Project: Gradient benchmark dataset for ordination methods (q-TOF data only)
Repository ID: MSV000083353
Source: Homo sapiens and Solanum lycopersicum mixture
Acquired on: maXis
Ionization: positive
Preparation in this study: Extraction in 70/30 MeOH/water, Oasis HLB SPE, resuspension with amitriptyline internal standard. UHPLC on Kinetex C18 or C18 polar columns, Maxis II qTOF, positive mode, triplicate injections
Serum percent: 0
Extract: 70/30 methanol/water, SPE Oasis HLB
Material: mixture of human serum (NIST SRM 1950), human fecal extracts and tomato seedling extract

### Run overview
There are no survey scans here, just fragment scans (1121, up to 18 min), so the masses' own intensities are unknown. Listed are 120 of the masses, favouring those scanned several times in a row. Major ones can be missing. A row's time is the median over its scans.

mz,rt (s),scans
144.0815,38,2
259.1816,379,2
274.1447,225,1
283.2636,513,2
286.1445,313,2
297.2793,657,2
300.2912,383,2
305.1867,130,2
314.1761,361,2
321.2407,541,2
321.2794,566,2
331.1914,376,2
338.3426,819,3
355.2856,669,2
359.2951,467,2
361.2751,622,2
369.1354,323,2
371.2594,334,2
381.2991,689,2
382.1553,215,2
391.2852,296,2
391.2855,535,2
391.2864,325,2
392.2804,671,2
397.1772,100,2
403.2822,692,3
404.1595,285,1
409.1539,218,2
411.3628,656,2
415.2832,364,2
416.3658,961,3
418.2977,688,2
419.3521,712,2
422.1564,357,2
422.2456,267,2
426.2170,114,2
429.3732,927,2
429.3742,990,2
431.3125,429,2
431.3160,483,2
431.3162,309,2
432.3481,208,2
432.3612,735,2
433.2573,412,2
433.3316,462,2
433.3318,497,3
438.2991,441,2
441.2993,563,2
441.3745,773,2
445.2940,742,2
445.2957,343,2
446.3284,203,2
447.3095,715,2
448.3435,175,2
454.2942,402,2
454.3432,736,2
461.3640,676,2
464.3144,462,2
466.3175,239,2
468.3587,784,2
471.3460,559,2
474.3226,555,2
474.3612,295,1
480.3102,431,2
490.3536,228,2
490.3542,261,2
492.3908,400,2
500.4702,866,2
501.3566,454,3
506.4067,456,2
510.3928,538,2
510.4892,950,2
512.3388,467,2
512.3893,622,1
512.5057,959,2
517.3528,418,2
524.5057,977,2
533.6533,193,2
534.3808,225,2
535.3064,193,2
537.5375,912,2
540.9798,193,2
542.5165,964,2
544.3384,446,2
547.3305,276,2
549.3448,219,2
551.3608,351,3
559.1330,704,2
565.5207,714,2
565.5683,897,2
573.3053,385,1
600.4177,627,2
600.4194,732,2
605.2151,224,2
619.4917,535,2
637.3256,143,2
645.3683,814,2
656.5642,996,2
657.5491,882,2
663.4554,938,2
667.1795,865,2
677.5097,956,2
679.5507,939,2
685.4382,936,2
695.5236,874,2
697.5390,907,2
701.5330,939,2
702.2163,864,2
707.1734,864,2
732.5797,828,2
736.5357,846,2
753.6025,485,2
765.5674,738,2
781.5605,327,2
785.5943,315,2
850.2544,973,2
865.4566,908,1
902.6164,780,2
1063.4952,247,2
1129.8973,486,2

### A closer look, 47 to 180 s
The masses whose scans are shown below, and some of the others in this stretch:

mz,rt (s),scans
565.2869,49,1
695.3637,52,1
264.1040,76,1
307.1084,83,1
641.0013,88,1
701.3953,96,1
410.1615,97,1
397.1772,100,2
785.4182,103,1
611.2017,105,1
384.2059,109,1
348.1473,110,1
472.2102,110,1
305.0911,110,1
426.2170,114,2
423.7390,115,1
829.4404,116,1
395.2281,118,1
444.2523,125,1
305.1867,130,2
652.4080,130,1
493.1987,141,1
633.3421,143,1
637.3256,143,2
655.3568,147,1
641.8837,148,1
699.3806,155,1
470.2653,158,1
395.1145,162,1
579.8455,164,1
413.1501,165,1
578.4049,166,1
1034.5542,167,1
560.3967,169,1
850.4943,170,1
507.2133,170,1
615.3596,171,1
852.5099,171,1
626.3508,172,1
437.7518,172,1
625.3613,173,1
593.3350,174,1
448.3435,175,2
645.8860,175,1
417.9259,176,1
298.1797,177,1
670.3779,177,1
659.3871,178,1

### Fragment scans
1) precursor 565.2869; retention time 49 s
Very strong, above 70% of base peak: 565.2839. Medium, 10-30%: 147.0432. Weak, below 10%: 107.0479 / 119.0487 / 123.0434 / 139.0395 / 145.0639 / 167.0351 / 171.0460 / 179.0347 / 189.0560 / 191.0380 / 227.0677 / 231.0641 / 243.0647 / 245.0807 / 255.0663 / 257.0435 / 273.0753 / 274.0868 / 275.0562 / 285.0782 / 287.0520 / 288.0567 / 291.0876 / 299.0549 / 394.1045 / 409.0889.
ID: Fragments with one fitting formula: 139.0395 C7H7O3+.

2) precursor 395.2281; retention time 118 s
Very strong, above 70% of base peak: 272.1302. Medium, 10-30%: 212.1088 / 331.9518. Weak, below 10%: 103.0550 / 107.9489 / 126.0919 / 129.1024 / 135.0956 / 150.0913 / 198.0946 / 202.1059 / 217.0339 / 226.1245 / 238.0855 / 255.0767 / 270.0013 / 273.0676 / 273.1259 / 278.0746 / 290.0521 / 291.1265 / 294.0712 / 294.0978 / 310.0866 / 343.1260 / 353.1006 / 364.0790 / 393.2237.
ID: Fragments with one fitting formula: 129.1024 C6H13N2O+, 126.0919 C7H12NO+, 103.0550 C8H7+.

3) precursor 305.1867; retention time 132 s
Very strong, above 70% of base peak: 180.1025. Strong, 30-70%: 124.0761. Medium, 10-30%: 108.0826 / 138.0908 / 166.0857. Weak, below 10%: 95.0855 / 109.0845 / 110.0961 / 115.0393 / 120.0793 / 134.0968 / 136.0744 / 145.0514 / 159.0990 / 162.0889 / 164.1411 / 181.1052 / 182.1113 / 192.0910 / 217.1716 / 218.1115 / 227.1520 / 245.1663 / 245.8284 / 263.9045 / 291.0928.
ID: The ion is C17H25N2O3+. Confidence 0.98.
Fragment ions: 110.0961 C7H12N+; 124.0761 C7H10NO+; 134.0968 C9H12N+; 138.0908 C8H12NO+; 166.0857 C9H12NO2+; 180.1025 C10H14NO2+; 245.1663 C15H21N2O+

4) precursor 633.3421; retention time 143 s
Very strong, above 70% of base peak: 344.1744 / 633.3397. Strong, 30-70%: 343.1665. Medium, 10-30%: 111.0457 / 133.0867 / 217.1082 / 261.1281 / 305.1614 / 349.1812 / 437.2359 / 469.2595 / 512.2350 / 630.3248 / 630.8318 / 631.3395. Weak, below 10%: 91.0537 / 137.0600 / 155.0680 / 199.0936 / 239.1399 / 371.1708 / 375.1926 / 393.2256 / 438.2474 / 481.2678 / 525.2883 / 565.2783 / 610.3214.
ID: Fragments with one fitting formula: 133.0867 C6H13O3+, 91.0537 C7H7+.

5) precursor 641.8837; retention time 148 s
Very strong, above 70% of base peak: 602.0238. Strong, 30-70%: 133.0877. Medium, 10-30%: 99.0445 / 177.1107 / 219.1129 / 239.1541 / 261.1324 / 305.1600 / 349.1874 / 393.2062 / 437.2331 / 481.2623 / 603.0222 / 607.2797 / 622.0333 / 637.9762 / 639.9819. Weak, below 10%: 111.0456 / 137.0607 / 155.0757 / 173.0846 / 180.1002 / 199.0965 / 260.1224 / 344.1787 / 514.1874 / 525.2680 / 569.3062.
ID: Fragments with one fitting formula: 137.0607 C8H9O2+, 99.0445 C5H7O2+.

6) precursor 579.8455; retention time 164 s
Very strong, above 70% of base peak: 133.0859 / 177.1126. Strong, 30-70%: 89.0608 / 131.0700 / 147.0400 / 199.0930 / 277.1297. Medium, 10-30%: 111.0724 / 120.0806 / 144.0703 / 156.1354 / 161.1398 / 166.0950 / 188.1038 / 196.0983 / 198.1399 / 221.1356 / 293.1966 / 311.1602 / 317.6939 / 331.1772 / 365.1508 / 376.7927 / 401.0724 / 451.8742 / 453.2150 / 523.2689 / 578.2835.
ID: Fragments with one fitting formula: 161.1398 C6H17N4O+, 120.0806 C8H10N+.

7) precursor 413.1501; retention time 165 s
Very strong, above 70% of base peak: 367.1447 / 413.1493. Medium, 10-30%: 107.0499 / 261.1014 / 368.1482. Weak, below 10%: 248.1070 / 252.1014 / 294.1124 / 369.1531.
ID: Ion C25H21N2O4+, likely [M+H]+ of C25H20N2O4; structure open. Confidence 0.80.
Fragment ions: 107.0499 C7H7O+; 248.1070 C17H14NO+; 252.1014 C16H14NO2+; 261.1014 C17H13N2O+; 294.1124 C18H16NO3+; 367.1447 C24H19N2O2+; 413.1493 C25H21N2O4+ (precursor)

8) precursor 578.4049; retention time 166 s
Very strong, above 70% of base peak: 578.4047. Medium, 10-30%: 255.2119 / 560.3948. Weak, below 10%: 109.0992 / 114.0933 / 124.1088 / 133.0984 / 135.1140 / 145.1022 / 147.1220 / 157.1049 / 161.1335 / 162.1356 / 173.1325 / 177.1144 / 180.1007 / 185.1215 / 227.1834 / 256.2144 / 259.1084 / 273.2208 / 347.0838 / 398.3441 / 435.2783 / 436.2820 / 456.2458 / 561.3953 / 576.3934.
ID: Tentatively CC1CCC2(NC1)OC1CC3C4CCC5CC(OC6OC(CO)C(O)C(O)C6O)CCC5(C)C4CCC3(C)C1C2C or a related isomer (C33H55NO7, [M+H]+). Confidence 0.56. Class: Steroids and steroid derivatives. This scan alone may not settle the call.
Fragment ions: 145.1022 C11H13+; 161.1335 C12H17+; 173.1325 C13H17+; 255.2119 C19H27+; 273.2208 C19H29O+; 398.3441 C27H44NO+; 436.2820 C25H40O6+•; 560.3948 C33H54NO6+; 578.4047 C33H56NO7+ (precursor)

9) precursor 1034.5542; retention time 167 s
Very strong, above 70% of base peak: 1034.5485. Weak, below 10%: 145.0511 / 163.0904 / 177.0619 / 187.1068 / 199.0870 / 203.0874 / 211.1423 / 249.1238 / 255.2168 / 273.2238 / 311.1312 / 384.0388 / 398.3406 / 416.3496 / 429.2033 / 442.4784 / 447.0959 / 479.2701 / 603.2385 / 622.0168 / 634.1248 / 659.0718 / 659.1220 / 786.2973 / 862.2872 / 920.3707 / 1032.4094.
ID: The ion is C50H84NO21+. This scan alone may not settle the call.

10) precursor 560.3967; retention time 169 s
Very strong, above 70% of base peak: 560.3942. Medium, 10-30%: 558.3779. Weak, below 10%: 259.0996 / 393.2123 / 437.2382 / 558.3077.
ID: Best ion formula, uncertain: C33H54NO6+. This ion alone may not settle the call.

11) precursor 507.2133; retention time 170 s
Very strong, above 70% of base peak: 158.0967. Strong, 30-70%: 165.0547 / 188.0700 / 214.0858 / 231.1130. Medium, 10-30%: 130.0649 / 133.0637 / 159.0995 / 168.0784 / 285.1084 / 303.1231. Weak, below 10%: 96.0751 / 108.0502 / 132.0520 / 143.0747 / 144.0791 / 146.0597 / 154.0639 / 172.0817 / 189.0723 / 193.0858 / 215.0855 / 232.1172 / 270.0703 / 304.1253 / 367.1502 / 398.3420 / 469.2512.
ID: Fragments with one fitting formula: 158.0967 C11H12N+, 130.0649 C9H8N+.

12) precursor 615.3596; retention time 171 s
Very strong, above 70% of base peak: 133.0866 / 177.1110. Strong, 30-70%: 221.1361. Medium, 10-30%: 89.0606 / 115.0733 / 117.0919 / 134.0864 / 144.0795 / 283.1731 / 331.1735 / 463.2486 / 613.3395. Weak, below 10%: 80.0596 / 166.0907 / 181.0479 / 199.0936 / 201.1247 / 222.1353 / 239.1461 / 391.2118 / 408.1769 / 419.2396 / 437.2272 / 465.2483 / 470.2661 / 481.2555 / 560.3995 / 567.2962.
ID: Fragments with one fitting formula: 133.0866 C6H13O3+, 117.0919 C6H13O2+, 89.0606 C4H9O2+.

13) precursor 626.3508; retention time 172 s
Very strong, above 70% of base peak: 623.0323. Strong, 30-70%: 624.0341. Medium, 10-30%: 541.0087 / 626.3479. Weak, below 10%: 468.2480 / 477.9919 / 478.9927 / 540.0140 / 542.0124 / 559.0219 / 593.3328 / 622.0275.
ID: Best ion formula, uncertain: C30H53NNaO11+. This ion alone may not settle the call. Some main peaks are unassigned, so the spectrum may be mixed.

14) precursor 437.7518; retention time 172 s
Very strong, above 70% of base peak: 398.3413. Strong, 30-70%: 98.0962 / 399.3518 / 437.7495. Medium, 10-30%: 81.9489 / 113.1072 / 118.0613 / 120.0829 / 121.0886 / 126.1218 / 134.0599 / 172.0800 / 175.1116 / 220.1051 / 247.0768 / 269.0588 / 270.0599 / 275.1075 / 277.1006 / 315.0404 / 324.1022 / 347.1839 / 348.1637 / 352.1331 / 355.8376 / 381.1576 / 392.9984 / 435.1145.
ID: Fragments with one fitting formula: 113.1072 C6H13N2+, 98.0962 C6H12N+.

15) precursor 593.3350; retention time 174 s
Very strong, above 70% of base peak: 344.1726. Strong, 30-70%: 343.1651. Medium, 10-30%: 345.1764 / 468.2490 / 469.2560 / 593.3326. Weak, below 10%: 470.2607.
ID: Ion C33H45N4O6+, likely [M+H]+ of C33H44N4O6; structure open. Confidence 0.74.
Chance of each structure for C33H44N4O6 [M+H]+: CCC1=C(C)C(Cc2[nH]c(C=C3N=C(CC4NC(=O)C(C)C4CC)C(C)=C3CCC(=O)O)c(CCC(=O)O)c2C)NC1=O (in silico), p=0.16; other, p=0.84
Fragment ions: 343.1651 C19H23N2O4+; 344.1726 C19H24N2O4+•; 468.2490 C26H34N3O5+; 469.2560 C26H35N3O5+•; 593.3326 C33H45N4O6+ (precursor)

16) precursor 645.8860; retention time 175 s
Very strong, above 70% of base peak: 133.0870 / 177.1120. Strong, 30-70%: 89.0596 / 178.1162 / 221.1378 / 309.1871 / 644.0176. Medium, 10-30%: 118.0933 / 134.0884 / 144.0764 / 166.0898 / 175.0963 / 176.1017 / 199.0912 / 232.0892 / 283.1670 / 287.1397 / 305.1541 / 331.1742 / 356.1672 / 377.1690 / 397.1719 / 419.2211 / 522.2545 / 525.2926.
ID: Fragments with one fitting formula: 144.0764 C5H10N3O2+, 89.0596 C4H9O2+.

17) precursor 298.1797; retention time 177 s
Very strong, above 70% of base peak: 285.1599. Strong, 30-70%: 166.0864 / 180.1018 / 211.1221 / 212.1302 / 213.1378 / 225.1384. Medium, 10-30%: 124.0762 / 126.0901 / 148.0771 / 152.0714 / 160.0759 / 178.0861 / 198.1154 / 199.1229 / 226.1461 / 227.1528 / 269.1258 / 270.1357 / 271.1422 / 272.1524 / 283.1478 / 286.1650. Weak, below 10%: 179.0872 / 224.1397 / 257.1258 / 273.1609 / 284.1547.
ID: Fragments with one fitting formula: 152.0714 C8H10NO2+, 124.0762 C7H10NO+.

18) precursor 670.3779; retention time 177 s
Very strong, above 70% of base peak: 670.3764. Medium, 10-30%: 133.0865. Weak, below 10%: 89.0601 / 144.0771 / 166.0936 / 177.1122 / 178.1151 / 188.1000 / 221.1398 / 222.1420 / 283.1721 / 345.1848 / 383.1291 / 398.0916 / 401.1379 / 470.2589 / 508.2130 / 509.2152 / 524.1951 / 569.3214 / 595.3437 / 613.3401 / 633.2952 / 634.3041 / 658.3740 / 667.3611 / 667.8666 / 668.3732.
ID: Precursor loses C2H5NO2 to 595.3437. Fragments with one fitting formula: 133.0865 C6H13O3+, 89.0601 C4H9O2+.

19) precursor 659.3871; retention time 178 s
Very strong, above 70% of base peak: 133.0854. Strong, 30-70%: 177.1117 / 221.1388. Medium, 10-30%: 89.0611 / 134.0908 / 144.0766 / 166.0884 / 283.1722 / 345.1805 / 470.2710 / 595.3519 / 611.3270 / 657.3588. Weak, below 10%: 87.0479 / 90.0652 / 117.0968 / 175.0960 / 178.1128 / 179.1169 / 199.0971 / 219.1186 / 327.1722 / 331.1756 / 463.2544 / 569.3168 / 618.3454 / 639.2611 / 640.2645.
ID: Best ion formula, uncertain: C32H51N8O7+. This spectrum alone may not be enough to confirm it. Confidence 0.53.
Chance of each structure for C32H50N8O7 [M+H]+: CC(C)CC(NC(=O)C(Cc1cnc[nH]1)NC(=O)C(N)C(C)C)C(=O)N1CCCC1C(=O)N1CCCC1C(=O)N1CCCC1C(=O)O, p=0.15; other, p=0.85
Fragment ions: 144.0766 C5H10N3O2+; 175.0960 C8H15O4+; 283.1722 C8H23N6O5+; 345.1805 C19H25N2O4+; 463.2544 C23H35N4O6+

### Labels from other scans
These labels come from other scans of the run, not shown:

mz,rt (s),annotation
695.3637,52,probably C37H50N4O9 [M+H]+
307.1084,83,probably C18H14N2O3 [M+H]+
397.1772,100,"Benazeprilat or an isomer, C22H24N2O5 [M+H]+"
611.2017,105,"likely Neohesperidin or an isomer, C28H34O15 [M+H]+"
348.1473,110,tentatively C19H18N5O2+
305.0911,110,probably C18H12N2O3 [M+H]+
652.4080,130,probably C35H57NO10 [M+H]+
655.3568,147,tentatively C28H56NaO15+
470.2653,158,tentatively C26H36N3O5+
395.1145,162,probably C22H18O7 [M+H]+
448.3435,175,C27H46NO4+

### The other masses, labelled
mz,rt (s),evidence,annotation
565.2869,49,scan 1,unlabelled
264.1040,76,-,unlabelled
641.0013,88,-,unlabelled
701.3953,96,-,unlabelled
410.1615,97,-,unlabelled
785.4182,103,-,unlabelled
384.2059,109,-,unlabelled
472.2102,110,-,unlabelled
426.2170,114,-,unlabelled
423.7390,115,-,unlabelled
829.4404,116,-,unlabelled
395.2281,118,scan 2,unlabelled
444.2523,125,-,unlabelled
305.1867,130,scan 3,C17H25N2O3+
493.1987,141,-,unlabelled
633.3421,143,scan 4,unlabelled
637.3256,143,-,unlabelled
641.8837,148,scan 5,unlabelled
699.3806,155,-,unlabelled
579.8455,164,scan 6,unlabelled
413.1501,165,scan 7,probably C25H20N2O4 [M+H]+
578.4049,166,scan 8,"tentatively CC1CCC2(NC1)OC1CC3C4CCC5CC(OC6OC(CO)C(O)C(O)C6O)CCC5(C)C4CCC3(C)C1C2C or an isomer, C33H55NO7 [M+H]+"
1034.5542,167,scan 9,probably C50H84NO21+
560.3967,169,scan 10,tentatively C33H54NO6+
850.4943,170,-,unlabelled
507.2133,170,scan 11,unlabelled
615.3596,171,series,"probably an ethoxylated polymer, one of a series 44.026 Da apart in neutral mass"
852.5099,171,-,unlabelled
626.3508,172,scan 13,"tentatively C30H53NNaO11+ (the spectrum may be mixed), in a PEG-type series, so probably a contaminant"
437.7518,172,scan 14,unlabelled
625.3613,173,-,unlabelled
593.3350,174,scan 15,probably C33H44N4O6 [M+H]+
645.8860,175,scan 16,unlabelled
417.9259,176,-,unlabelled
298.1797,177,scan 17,unlabelled
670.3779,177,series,"probably an ethoxylated polymer, one of a series 44.026 Da apart in neutral mass"
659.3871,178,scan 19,tentatively C32H51N8O7+